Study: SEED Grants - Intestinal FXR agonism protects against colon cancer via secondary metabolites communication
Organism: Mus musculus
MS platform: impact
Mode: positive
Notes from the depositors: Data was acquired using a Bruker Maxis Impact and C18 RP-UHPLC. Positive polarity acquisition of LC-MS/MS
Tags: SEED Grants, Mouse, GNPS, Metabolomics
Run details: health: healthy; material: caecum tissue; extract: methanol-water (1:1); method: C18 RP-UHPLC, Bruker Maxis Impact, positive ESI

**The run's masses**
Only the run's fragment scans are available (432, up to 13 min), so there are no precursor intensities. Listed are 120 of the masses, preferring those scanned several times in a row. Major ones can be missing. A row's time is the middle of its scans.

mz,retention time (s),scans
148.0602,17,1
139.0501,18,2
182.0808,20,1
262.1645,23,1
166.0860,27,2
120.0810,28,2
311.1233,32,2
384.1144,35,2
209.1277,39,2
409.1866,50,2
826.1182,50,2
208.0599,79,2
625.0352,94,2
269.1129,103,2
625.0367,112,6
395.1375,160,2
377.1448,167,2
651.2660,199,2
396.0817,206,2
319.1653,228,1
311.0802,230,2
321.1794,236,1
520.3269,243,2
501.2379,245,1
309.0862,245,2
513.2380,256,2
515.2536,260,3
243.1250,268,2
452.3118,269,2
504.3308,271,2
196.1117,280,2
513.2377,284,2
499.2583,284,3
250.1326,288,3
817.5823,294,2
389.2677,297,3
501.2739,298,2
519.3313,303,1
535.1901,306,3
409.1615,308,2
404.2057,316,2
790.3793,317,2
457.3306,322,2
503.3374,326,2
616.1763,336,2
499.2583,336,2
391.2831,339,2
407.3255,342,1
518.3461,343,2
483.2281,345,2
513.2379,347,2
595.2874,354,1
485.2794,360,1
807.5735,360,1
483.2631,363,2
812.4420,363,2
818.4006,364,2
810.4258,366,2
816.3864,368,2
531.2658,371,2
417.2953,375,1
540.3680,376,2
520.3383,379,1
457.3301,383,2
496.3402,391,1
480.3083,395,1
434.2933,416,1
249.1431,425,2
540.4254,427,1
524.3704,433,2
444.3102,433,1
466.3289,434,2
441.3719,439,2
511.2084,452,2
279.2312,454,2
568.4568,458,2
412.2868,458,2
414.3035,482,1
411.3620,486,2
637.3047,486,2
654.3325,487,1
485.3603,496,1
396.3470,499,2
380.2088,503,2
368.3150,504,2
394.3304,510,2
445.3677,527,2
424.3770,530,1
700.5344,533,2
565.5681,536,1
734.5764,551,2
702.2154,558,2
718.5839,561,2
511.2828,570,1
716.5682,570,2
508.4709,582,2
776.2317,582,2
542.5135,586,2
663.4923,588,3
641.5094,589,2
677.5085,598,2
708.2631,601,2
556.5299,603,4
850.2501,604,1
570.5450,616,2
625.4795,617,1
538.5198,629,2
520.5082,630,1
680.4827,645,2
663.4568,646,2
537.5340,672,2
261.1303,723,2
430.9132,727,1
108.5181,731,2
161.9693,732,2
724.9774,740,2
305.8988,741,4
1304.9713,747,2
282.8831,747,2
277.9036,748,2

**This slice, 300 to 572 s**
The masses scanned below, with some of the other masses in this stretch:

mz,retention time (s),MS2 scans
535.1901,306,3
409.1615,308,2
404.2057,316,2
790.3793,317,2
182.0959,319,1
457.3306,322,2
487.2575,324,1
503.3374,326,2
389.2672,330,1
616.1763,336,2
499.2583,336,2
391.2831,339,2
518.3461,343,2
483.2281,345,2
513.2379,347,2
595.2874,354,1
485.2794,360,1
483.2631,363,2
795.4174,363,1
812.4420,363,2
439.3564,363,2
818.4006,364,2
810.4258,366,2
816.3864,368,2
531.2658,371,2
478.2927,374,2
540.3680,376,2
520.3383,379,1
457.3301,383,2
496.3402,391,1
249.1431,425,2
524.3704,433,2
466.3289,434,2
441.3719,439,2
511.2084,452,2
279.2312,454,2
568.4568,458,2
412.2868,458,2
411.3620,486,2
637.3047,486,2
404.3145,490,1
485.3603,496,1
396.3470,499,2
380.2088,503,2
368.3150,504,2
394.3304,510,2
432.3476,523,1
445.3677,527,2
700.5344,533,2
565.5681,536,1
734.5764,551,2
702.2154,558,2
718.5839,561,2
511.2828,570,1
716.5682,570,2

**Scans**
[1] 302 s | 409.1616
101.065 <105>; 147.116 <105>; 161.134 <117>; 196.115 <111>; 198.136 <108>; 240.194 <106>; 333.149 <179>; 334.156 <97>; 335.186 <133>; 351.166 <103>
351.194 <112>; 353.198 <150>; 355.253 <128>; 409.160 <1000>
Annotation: Ion formula probably C22H26NaO6+. A better scan would help confirm this.

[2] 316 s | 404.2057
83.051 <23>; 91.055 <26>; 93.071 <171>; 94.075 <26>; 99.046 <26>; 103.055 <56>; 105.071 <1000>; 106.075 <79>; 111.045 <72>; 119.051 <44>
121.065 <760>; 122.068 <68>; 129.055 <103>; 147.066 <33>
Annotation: Ion formula probably C22H30NO6+. Another ion of the same compound would help confirm this. Estimated probability 0.74.
Peak formulas, by exact mass: 93.071 = C7H9+ | 103.055 = C8H7+ | 105.071 = C8H9+ | 111.045 = C6H7O2+ | 121.065 = C8H9O+ | 129.055 = C6H9O3+

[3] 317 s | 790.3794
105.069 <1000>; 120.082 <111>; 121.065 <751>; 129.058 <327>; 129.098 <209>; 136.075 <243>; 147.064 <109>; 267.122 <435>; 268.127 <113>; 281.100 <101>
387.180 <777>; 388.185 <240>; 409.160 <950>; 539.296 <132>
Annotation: Ion formula probably C44H56NO12+. Another ion of the same compound would help confirm this. Estimated probability 0.68.
Peak formulas, by exact mass: 120.082 = C8H10N+ | 121.065 = C8H9O+ | 129.058 = C9H7N+• | 136.075 = C8H10NO+ | 147.064 = C6H11O4+ | 267.122 = C14H19O5+ | 387.180 = C22H27O6+ | 409.160 = C31H21O+

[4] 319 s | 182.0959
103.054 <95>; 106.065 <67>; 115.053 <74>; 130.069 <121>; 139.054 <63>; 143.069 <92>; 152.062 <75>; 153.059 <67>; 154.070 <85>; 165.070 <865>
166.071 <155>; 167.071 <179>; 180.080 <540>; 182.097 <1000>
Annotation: Ion formula probably C13H12N+. This spectrum alone may not be enough to confirm it.

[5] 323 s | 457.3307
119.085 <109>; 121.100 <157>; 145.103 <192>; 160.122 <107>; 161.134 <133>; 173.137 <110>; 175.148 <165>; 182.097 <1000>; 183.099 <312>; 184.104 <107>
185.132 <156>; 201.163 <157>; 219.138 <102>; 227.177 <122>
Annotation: Composition C29H45O4+; not identified further. A better scan would help confirm this. Some main peaks are unassigned, so the spectrum may be mixed.

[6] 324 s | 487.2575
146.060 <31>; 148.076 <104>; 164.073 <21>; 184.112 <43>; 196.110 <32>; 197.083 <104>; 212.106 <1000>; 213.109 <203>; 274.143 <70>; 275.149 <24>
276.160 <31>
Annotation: Composition C30H35N2O4+; not identified further. Estimated probability 0.93.
Peak formulas, by exact mass: 148.076 = C9H10NO+ | 184.112 = C13H14N+ | 197.083 = C13H11NO+• | 212.106 = C14H14NO+ | 274.143 = C16H20NO3+

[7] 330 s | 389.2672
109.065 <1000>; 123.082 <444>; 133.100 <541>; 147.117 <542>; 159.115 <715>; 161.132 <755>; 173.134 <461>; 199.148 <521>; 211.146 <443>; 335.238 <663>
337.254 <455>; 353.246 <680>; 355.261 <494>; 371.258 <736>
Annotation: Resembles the [M+H-H2O]+ spectrum of 12-Ketolithocholic acid (CC(CCC(=O)O)C1CCC2C3CCC4CC(O)CCC4(C)C3CC(=O)C12C, m/z 373.2737); the precursor differs by +O. Ion formula C24H37O4+. The scaffold is a hypothesis.
Peak formulas, by exact mass: 133.100 = C10H13+ | 147.117 = C11H15+ | 161.132 = C12H17+ | 199.148 = C15H19+ | 335.238 = C24H31O+ (loss of 3 H2O) | 353.246 = C24H33O2+ (loss of 2 H2O) | 371.258 = C24H35O3+ (loss of H2O)

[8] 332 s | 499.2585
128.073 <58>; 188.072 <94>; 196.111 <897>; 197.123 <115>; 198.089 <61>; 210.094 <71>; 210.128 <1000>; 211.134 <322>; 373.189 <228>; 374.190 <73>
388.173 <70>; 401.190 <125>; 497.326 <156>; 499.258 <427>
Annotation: Ion formula probably C31H35N2O4+.

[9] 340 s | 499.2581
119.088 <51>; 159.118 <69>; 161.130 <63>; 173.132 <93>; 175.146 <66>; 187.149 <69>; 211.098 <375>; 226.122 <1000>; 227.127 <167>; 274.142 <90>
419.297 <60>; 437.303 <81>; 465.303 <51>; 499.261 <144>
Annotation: Ion C31H35N2O4+, likely [M+H]+ of C31H34N2O4; structure open. A better scan would help confirm this. Estimated probability 0.81.
Peak formulas, by exact mass: 173.132 = C13H17+ | 211.098 = C14H13NO+• | 226.122 = C15H16NO+ | 499.261 = C31H35N2O4+ (precursor)
Ranked candidates for C31H34N2O4 [M+H]+: CN(C)c1ccc(-c2ccc(CN(C(=O)C3CCCCC3)c3cccc(C=CC(=O)OO)c3)cc2)cc1 (in silico), p=0.09 | COC(=O)C=Cc1cccc(N(Cc2ccc(-c3ccc(N(C)C)cc3)cc2)C(=O)C2CCOCC2)c1, p=0.06 | other, p=0.85

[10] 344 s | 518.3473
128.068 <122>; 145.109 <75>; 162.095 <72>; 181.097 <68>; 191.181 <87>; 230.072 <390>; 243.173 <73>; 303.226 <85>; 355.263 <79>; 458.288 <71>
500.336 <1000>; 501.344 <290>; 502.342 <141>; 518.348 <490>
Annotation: Ion formula probably C30H48NO6+. Estimated probability 0.54.
Peak formulas, by exact mass: 230.072 = C17H10O+• | 243.173 = C17H23O+ | 355.263 = C24H35O2+ | 458.288 = C27H40NO5+ (loss of C3H8O) | 500.336 = C30H46NO5+ (loss of H2O) | 501.344 = C30H47NO5+• | 518.348 = C30H48NO6+ (precursor)

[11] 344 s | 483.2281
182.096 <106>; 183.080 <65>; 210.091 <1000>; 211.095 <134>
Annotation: Ranked ion formulas (unconfirmed): C18H35N4O11+, score 0.22.

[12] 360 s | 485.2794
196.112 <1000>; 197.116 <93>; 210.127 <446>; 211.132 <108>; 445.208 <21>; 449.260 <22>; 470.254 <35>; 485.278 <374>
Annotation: Ion formula probably C31H37N2O3+. Estimated probability 0.60.
Peak formulas, by exact mass: 196.112 = C14H14N+ | 210.127 = C15H16N+ | 485.278 = C31H37N2O3+ (precursor)
Ranked candidates for C31H36N2O3 [M+H]+: CN(C)c1ccc(-c2ccc(CN(C(=O)C3CCCCC3)C(Cc3ccccc3)C(=O)O)cc2)cc1 (in silico), p=0.12 | other, p=0.88

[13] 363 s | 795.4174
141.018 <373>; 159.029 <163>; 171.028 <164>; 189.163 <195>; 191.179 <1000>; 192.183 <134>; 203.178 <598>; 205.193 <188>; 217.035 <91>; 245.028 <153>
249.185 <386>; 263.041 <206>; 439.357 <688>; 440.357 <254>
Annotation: [M+H]+ of C41H62O15; a weak lead is Betavulgaroside IV, CC1(C)CCC2(C(=O)O)CCC3(C)C(=CCC4C5(C)CCC(OC6OC(C(=O)O)C(O)C(OC(OCC(=O)O)C(O)C(=O)O)C6O)C(C)(C)C5CCC43C)C2C1 or something close to it. Estimated probability 0.68.
Peak formulas, by exact mass: 141.018 = C6H5O4+ | 159.029 = C6H7O5+ | 171.028 = C7H7O5+ | 189.163 = C14H21+ | 191.179 = C14H23+ | 203.178 = C15H23+ | 217.035 = C8H9O7+ | 245.028 = C9H9O8+ | 249.185 = C16H25O2+ | 439.357 = C30H47O2+

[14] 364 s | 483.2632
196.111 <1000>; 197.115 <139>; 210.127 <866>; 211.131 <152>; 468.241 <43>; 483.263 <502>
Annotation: Tentatively CN(C)c1ccc(-c2ccc(CN(C(=O)C3CCCCC3)c3cccc(C=CC(=O)O)c3)cc2)cc1 (C31H34N2O3, [M+H]+). Estimated probability 0.70.
Peak formulas, by exact mass: 196.111 = C14H14N+ | 210.127 = C15H16N+ | 483.263 = C31H35N2O3+ (precursor)
Ranked candidates for C31H34N2O3 [M+H]+: CN(C)c1ccc(-c2ccc(CN(C(=O)C3CCCCC3)c3cccc(C=CC(=O)O)c3)cc2)cc1, p=0.70 | CN(C)c1ccc(-c2ccc(CC3(C(=O)Nc4cccc(C=CC(=O)O)c4)CCCCC3)cc2)cc1, p=0.04 | other, p=0.26

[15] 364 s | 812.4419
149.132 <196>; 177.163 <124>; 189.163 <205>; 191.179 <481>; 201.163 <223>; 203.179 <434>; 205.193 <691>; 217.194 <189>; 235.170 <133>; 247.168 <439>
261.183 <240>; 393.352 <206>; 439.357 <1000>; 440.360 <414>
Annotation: Comes out with scan 13, and together they fit one molecule, C41H62O15, as [M+H]+ there and [M+NH4]+ here. That would make the ion C41H66NO15+.
Peak formulas, by exact mass: 149.132 = C11H17+ | 189.163 = C14H21+ | 191.179 = C14H23+ | 201.163 = C15H21+ | 203.179 = C15H23+ | 235.170 = C15H23O2+ | 393.352 = C29H45+ | 439.357 = C30H47O2+
Ranked candidates for C41H62O15 [M+NH4]+: Betavulgaroside IV, CC1(C)CCC2(C(=O)O)CCC3(C)C(=CCC4C5(C)CCC(OC6OC(C(=O)O)C(O)C(OC(OCC(=O)O)C(O)C(=O)O)C6O)C(C)(C)C5CCC43C)C2C1, p=0.48 | CC1C(OC2OC(C(=O)O)C(O)C(O)C2OC2OC(C(=O)O)C(O)C(O)C2O)CCC2(C)C1CCC1(C)C2CC=C2C3CC(C)(C(=O)O)CCC3(C)CCC21C, p=0.09 | other, p=0.43

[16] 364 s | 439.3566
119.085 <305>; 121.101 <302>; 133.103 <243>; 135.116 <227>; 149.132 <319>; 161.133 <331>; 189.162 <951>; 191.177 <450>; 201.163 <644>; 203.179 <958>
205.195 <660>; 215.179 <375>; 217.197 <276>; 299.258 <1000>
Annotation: Composition C30H47O2+; not identified further. A better scan would help confirm this.

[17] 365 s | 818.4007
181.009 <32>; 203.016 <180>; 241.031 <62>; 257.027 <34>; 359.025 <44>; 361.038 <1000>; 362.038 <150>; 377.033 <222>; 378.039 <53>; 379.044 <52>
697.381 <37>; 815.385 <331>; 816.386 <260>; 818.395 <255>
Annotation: Ion C41H62NaO15+, likely [M+Na]+ of C41H62O15; structure open. The selected precursor is its M+1 isotope peak. Estimated probability 0.74.

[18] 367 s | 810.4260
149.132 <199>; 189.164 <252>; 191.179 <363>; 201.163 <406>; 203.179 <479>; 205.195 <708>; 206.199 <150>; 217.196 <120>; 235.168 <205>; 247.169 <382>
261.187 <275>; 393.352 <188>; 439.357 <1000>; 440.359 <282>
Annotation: Ion formula probably C41H64NO15+. Estimated probability 0.62.
Peak formulas, by exact mass: 149.132 = C11H17+ | 189.164 = C14H21+ | 191.179 = C14H23+ | 201.163 = C15H21+ | 203.179 = C15H23+ | 205.195 = C15H25+ | 235.168 = C15H23O2+ | 247.169 = C16H23O2+ | 393.352 = C29H45+ | 439.357 = C30H47O2+
Ranked candidates for C41H60O15 [M+NH4]+: Betavulgaroside II, CC1(C)CCC2(C(=O)O)CCC3(C)C(=CCC4C5(C)CCC(OC6OC(C(=O)O)C7OC(O)(C(=O)O)C(OCC(=O)O)OC7C6O)C(C)(C)C5CCC43C)C2C1, p=0.19 | CC1(C)CCC2(C(=O)OC3OC(C(=O)O)C(O)C(O)C3O)CCC3(C)C(=CCC4C5(C)CCC(OC6OC(C(=O)O)C(=O)OC6O)C(C)(C)C5CCC43C)C2C1 (in silico), p=0.03 | other, p=0.78

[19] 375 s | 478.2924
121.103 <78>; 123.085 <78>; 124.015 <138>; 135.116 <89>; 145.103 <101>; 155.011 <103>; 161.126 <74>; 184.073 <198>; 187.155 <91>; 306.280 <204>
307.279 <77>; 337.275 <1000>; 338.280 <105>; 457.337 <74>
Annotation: Composition C23H45NO7P+; not identified further. Estimated probability 0.99. Class: Glycerophospholipids.
Peak formulas, by exact mass: 124.015 = C2H7NO3P+ | 135.116 = C10H15+ | 155.011 = C3H8O5P+ | 184.073 = C5H15NO4P+ | 337.275 = C21H37O3+

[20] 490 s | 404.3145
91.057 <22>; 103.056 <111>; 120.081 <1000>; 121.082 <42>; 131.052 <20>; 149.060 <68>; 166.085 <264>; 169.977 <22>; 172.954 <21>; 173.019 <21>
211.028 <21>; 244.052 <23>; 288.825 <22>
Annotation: Level 2: Phe-C16:0 | C25H41NO3 | [M+H]+ | CCCCCCCCCCCCCCCC(=O)NC(Cc1ccccc1)C(=O)O The spectrum does not separate it from FA 16:0 amide of phenylalanine.
Peak formulas, by exact mass: 120.081 = C8H10N+ | 149.060 = C9H9O2+

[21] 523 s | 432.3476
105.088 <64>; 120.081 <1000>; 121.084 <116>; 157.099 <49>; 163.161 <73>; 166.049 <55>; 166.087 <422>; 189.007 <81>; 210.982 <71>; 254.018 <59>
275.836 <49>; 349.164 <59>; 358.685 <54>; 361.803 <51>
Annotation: Ion C27H46NO3+, likely [M+H]+ of C27H45NO3; structure open. A better scan would help confirm this. Estimated probability 0.78.
Peak formulas, by exact mass: 120.081 = C8H10N+ | 166.049 = C8H8NO3+ | 166.087 = C9H12NO2+

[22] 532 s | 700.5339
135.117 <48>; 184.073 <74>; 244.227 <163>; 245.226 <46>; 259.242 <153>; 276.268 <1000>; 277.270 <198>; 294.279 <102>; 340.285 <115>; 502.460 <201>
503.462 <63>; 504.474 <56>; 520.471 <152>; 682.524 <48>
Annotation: Lipid HexCer 33:2;O3 (C39H73NO9, [M+H]+); chains and positions are not fixed. Estimated probability 0.94.
Peak formulas, by exact mass: 135.117 = C10H15+ | 244.227 = C14H30NO2+ | 245.226 = C18H29+ | 259.242 = C19H31+ | 276.268 = C19H34N+ | 294.279 = C19H36NO+ | 340.285 = C20H38NO3+ | 502.460 = C33H60NO2+ | 520.471 = C33H62NO3+ | 682.524 = C39H72NO8+ (loss of H2O)

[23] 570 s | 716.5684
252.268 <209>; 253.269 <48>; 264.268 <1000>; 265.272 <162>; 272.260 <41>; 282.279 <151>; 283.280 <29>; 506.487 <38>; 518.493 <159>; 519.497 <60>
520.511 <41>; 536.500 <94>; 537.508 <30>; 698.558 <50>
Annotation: Lipid HexCer 34:1;O3 (C40H77NO9, [M+H]+), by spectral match. Belongs to hexosylceramide.
Peak formulas, by exact mass: 252.268 = C17H34N+ | 264.268 = C18H34N+ | 282.279 = C18H36NO+ | 518.493 = C34H64NO2+ | 698.558 = C40H76NO8+ (loss of H2O)

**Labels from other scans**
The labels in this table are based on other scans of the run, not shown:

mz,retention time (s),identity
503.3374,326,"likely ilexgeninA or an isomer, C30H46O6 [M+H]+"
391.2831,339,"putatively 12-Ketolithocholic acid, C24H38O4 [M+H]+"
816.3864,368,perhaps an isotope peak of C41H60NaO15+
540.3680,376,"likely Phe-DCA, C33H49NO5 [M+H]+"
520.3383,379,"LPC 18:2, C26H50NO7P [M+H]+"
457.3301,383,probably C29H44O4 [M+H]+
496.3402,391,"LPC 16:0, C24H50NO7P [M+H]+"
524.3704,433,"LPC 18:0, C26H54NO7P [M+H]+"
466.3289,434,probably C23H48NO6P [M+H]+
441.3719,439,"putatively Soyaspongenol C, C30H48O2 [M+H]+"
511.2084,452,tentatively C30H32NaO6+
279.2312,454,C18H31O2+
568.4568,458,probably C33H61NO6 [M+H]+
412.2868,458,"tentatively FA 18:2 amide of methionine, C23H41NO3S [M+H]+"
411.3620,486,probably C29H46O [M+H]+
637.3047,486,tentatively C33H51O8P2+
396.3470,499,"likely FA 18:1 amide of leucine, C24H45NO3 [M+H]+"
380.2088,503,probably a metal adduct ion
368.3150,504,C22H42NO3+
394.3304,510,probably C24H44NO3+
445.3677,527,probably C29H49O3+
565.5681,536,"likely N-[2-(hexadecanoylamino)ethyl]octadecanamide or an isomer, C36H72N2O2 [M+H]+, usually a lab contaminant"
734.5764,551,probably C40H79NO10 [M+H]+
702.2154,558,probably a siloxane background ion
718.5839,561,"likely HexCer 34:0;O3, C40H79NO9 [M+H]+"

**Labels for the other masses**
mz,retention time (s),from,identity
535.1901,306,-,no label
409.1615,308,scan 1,tentatively C22H26NaO6+
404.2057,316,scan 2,tentatively C22H30NO6+
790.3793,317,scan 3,tentatively C44H56NO12+
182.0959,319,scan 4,tentatively C13H12N+
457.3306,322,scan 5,probably C29H45O4+ (the spectrum may be mixed)
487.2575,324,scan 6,C30H35N2O4+
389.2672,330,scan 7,C24H37O4+
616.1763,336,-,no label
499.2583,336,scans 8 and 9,probably C31H34N2O4 [M+H]+
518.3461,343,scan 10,tentatively C30H48NO6+
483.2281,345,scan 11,no label
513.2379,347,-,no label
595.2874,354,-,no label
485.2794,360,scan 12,tentatively C31H37N2O3+
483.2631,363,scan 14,"tentatively CN(C)c1ccc(-c2ccc(CN(C(=O)C3CCCCC3)c3cccc(C=CC(=O)O)c3)cc2)cc1, C31H34N2O3 [M+H]+"
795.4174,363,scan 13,"tentatively Betavulgaroside IV or an isomer, C41H62O15 [M+H]+"
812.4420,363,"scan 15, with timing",probably [M+NH4]+ of the molecule that gives 795.4174 (tentatively Betavulgaroside IV or an isomer)
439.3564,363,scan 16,probably C30H47O2+
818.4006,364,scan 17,perhaps an isotope peak of C41H62NaO15+
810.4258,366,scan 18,tentatively C41H64NO15+
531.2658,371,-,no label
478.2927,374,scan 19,C23H45NO7P+
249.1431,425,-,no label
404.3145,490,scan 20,"putatively Phe-C16:0 or an isomer, C25H41NO3 [M+H]+"
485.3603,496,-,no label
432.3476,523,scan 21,probably C27H45NO3 [M+H]+
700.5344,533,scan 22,"HexCer 33:2;O3, C39H73NO9 [M+H]+"
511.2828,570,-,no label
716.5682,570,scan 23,"putatively HexCer 34:1;O3, C40H77NO9 [M+H]+"

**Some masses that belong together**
- At 363 s, 2 masses probably come from one molecule, tentatively Betavulgaroside IV or an isomer (C41H62O15): 795.4174 [M+H]+ and 812.4420 [M+NH4]+.